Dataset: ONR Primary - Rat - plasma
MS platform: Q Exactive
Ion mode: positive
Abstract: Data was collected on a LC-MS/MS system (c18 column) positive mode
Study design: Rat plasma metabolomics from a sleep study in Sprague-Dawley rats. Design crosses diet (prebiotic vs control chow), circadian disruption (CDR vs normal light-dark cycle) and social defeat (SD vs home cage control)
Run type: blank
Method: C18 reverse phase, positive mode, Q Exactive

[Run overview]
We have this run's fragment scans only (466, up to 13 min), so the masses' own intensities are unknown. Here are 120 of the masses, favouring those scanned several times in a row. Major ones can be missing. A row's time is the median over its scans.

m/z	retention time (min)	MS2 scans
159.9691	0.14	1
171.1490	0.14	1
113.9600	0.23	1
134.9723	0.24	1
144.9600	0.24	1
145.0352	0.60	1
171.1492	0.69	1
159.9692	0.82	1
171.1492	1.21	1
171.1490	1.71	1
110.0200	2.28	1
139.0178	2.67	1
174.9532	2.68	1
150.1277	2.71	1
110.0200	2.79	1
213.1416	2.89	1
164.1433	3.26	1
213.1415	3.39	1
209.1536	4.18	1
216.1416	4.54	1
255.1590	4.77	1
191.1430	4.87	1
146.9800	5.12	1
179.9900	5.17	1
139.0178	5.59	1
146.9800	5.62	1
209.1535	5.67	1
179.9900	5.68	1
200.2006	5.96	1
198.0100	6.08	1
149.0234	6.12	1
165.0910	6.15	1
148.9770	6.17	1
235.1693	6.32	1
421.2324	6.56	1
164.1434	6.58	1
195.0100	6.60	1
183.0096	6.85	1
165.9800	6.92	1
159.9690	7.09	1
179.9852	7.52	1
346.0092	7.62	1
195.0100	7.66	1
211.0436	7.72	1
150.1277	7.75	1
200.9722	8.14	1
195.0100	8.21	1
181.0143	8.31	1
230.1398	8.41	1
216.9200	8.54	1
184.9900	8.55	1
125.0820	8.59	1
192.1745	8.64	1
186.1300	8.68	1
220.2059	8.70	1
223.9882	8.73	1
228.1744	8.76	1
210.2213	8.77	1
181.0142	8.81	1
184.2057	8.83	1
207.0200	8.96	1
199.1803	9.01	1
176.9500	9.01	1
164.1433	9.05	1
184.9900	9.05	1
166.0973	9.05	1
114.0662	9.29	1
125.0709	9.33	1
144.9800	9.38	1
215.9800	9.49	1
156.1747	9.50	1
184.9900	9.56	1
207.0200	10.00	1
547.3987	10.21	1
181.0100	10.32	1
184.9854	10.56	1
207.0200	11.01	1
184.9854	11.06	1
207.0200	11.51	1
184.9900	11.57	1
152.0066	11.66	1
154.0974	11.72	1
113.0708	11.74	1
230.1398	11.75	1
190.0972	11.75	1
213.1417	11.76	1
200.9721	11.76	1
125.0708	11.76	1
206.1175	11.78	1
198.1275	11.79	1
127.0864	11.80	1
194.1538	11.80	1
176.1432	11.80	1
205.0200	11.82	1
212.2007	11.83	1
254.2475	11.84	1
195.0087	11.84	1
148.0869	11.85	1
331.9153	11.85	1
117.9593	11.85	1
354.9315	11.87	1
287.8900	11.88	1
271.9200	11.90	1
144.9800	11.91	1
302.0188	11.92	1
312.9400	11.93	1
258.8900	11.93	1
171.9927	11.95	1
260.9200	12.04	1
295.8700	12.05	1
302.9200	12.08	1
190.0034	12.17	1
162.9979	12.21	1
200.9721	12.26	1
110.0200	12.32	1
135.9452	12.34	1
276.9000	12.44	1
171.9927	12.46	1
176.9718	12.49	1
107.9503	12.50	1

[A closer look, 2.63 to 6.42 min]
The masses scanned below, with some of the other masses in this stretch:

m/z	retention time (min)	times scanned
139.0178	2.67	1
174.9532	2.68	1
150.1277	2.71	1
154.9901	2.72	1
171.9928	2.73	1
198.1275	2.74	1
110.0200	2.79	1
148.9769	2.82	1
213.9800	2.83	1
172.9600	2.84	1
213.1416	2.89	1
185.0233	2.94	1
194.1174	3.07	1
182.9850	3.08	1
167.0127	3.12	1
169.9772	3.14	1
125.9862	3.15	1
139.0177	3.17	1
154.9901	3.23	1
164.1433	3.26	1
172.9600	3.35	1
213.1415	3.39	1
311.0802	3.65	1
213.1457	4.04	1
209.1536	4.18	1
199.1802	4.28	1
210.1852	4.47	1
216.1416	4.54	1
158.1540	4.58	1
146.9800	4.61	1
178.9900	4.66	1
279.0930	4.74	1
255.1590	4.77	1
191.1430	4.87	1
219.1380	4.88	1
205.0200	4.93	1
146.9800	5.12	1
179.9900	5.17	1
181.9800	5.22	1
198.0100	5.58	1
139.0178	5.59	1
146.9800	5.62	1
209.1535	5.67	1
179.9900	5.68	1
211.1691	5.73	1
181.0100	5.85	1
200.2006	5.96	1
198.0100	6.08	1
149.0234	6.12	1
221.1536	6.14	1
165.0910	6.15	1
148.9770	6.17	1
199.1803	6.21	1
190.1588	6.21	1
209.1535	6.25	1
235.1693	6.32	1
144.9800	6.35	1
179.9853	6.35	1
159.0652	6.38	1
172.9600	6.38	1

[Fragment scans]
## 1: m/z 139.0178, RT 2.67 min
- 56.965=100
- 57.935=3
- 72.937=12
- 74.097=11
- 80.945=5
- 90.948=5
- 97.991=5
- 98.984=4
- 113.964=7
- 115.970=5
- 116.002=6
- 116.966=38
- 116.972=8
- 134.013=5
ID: Likely inorganic or metal-containing ion. Estimated probability 0.80.

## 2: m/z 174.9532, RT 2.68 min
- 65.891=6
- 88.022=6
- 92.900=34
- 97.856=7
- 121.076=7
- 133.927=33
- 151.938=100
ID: Likely inorganic or metal-containing ion. Estimated probability 0.80.

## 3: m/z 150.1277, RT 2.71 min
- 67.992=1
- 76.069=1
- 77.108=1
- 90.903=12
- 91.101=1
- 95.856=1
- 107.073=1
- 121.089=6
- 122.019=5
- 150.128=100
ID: Composition C10H16N+; not identified further.

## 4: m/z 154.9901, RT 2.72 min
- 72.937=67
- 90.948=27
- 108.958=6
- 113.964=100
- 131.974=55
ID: Likely inorganic or metal-containing ion. Estimated probability 0.80.

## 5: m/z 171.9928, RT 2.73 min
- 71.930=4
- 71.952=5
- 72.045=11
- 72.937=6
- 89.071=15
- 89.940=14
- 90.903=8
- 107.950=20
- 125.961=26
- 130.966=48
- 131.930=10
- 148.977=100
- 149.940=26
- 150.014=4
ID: Likely inorganic or metal-containing ion. Estimated probability 0.80.

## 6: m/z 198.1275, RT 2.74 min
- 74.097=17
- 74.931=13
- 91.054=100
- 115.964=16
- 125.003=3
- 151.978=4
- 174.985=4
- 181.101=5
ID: Composition C14H16N+; not identified further. Estimated probability 1.00. Class: Benzene and substituted derivatives.
Fragment ions: 181.101: C14H13+ (loss of NH3) | 91.054: C7H7+ (loss of C7H9N)

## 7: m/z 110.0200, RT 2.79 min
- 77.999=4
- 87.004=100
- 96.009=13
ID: Likely inorganic or metal-containing ion. This scan alone may not settle the call. Estimated probability 0.90.

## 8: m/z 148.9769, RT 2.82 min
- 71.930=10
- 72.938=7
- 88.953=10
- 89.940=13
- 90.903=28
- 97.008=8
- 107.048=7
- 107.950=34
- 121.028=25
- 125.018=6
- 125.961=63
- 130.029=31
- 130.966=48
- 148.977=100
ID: Likely inorganic or metal-containing ion. Estimated probability 0.80.

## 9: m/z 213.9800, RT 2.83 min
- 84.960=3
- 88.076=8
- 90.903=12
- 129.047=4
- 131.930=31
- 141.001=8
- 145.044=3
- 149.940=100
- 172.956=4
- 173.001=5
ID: Likely inorganic or metal-containing ion. Estimated probability 0.80.

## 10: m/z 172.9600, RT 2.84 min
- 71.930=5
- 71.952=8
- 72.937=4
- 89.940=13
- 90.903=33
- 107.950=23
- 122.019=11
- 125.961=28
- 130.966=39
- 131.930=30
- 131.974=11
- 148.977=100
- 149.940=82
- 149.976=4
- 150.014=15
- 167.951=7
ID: Likely inorganic or metal-containing ion. Estimated probability 0.80.

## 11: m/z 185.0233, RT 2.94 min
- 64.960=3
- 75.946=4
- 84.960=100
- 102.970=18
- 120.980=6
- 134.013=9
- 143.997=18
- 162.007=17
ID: Probably not a sample metabolite as such: calcium adduct ion, CaC5H9N2O3+. Estimated probability 0.93.

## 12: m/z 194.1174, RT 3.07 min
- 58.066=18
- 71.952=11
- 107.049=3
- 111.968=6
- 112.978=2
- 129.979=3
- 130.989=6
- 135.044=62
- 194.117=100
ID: Ion C11H16NO2+, likely [M]+ of C11H16NO2; structure open. Estimated probability 0.81.
Fragment ions: 194.117: precursor | 135.044: C8H7O2+ (loss of C3H9N) | 107.049: C7H7O+ (loss of C4H9NO) | 58.066: C3H8N+ (loss of C8H8O2)
Possible structures for C11H16NO2 [M]+ (probability): (4-carboxyphenyl)methyl-trimethylazanium, C[N+](C)(C)Cc1ccc(C(=O)O)cc1: 0.48 | (3-carboxyphenyl)methyl-trimethylazanium, C[N+](C)(C)Cc1cccc(C(=O)O)c1: 0.03 | other: 0.49

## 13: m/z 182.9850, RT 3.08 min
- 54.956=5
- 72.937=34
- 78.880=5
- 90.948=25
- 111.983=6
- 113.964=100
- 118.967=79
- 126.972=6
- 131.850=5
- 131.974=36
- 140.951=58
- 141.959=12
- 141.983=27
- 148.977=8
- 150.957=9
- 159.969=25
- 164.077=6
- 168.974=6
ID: Likely inorganic or metal-containing ion. Estimated probability 0.80.

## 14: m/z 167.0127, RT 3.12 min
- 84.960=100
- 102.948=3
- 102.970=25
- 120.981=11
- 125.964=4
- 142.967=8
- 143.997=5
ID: Likely inorganic or metal-containing ion. Estimated probability 0.80.

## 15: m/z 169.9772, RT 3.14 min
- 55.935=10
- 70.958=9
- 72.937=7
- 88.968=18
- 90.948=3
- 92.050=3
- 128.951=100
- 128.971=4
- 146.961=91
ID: Likely inorganic or metal-containing ion. Estimated probability 0.80.

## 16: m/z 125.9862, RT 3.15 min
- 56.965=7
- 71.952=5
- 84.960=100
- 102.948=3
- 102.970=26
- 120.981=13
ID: Probably not a sample metabolite as such: calcium adduct ion, CaC3H4NO2+. Estimated probability 0.65.

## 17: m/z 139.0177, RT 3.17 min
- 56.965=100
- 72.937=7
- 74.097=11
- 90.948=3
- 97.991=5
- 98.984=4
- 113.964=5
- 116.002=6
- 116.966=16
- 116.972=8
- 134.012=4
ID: Likely inorganic or metal-containing ion. Estimated probability 0.80.

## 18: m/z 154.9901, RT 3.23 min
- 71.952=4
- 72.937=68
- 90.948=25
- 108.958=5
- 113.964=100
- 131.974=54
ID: Likely inorganic or metal-containing ion. Estimated probability 0.80.

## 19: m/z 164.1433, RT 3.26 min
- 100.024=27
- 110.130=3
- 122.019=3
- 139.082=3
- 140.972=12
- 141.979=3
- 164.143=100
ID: Tentative composition C11H18N+.

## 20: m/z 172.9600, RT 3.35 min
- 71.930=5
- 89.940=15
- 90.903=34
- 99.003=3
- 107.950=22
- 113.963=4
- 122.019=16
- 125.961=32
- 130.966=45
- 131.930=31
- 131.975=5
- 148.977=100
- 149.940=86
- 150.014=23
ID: Likely inorganic or metal-containing ion. Estimated probability 0.80.

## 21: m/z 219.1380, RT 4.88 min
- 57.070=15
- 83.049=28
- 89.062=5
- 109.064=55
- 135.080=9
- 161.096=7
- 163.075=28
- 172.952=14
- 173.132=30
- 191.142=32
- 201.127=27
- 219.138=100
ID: Composition C14H19O2+; not identified further. Estimated probability 1.00.
Fragment ions: 219.138: precursor | 201.127: C14H17O+ (loss of H2O) | 191.142: C13H19O+ (loss of CO) | 173.132: C13H17+ (loss of CH2O2) | 163.075: C10H11O2+ (loss of C4H8) | 161.096: C11H13O+ (loss of C3H6O) | 135.080: C9H11O+ (loss of C5H8O) | 109.064: C7H9O+ (loss of C7H10O) | 83.049: C5H7O+ (loss of C9H12O) | 57.070: C4H9+ (loss of C10H10O2)

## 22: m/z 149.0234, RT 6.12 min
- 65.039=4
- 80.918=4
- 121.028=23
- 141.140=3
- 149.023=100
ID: Composition C8H5O3+; not identified further. Estimated probability 0.99.
Fragment ions: 149.023: precursor | 121.028: C7H5O2+ (loss of CO) | 65.039: C5H5+ (loss of C3O3)

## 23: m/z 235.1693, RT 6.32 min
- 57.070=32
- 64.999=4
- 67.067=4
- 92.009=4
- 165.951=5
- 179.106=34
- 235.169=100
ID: Likely 3,5-Ditert-butyl-4-hydroxybenzaldehyde, CC(C)(C)c1cc(C=O)cc(C(C)(C)C)c1O or a close isomer (C15H22O2, [M+H]+). Estimated probability 0.80.
Fragment ions: 235.169: precursor | 179.106: C11H15O2+ (loss of C4H8) | 57.070: C4H9+ (loss of C11H14O2)
Possible structures for C15H22O2 [M+H]+ (probability): 3,5-Ditert-butyl-4-hydroxybenzaldehyde, CC(C)(C)c1cc(C=O)cc(C(C)(C)C)c1O: 0.21 | 3,5-Di-tert-butylsalicylaldehyde, CC(C)(C)c1cc(C=O)c(O)c(C(C)(C)C)c1: 0.04 | other: 0.75

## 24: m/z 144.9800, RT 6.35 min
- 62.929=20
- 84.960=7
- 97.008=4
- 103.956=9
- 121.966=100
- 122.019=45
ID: Likely inorganic or metal-containing ion. Estimated probability 0.80.

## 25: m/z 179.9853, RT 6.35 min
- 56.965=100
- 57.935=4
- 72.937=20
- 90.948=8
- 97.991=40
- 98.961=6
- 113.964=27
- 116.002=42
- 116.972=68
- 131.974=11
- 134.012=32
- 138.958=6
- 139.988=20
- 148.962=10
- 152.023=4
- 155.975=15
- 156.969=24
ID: Likely inorganic or metal-containing ion. Estimated probability 0.80.

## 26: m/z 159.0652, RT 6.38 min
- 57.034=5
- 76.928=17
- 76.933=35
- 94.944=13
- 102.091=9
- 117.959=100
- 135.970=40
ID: Likely inorganic or metal-containing ion. Estimated probability 0.80.

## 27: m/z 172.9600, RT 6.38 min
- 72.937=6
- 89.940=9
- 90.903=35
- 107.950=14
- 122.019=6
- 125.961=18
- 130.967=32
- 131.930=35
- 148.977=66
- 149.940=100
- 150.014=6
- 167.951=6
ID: Likely inorganic or metal-containing ion. Estimated probability 0.80.

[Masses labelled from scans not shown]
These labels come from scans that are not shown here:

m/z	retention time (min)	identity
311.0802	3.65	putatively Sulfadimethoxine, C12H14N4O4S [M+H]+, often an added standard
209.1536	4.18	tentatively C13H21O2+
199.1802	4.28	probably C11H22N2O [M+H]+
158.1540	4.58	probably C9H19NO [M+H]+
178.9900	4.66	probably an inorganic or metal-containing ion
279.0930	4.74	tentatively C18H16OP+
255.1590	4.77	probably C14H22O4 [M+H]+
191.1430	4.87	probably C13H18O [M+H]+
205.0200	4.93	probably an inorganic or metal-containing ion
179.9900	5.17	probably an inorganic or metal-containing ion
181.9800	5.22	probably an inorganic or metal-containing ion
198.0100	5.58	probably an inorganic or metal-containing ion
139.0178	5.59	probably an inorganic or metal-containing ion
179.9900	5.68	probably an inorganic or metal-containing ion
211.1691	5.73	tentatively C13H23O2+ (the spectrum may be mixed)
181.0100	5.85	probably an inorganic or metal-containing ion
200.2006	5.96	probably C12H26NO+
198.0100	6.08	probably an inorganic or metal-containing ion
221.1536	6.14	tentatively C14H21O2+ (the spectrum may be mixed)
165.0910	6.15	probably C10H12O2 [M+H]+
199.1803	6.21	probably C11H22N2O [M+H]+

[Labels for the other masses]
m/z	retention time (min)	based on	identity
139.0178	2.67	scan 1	probably an inorganic or metal-containing ion
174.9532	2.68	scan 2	probably an inorganic or metal-containing ion
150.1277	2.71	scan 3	probably C10H16N+
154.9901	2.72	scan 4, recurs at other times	probably an inorganic or metal-containing ion (perhaps background, or a peak's tail)
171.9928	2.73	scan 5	probably an inorganic or metal-containing ion
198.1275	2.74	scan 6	C14H16N+
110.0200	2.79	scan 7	probably an inorganic or metal-containing ion
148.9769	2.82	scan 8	probably an inorganic or metal-containing ion
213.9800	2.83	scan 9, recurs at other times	probably an inorganic or metal-containing ion (perhaps background, or a peak's tail)
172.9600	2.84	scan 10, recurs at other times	probably an inorganic or metal-containing ion (perhaps background, or a peak's tail)
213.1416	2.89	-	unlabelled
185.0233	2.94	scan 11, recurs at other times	probably a calcium adduct ion (perhaps background, or a peak's tail)
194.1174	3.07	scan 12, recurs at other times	probably C11H16NO2 [M]+ (perhaps background, or a peak's tail)
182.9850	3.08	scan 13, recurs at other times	probably an inorganic or metal-containing ion (perhaps background, or a peak's tail)
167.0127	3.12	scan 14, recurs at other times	probably an inorganic or metal-containing ion (perhaps background, or a peak's tail)
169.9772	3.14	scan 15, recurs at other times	probably an inorganic or metal-containing ion (perhaps background, or a peak's tail)
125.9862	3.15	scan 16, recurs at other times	probably a calcium adduct ion (perhaps background, or a peak's tail)
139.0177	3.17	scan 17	probably an inorganic or metal-containing ion
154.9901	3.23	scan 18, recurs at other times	probably an inorganic or metal-containing ion (perhaps background, or a peak's tail)
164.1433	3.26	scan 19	tentatively C11H18N+
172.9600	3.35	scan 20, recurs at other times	probably an inorganic or metal-containing ion (perhaps background, or a peak's tail)
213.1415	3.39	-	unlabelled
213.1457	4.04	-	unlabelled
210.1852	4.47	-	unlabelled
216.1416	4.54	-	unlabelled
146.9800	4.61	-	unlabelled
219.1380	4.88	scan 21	C14H19O2+
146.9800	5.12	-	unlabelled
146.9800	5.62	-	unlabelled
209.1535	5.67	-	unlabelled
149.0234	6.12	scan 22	C8H5O3+
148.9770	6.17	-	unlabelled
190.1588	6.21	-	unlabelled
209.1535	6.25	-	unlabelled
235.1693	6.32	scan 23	likely 3,5-Ditert-butyl-4-hydroxybenzaldehyde or an isomer, C15H22O2 [M+H]+, usually a lab contaminant
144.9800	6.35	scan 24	probably an inorganic or metal-containing ion
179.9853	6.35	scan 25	probably an inorganic or metal-containing ion
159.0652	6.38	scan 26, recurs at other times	probably an inorganic or metal-containing ion (perhaps background, or a peak's tail)
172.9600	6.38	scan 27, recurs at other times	probably an inorganic or metal-containing ion (perhaps background, or a peak's tail)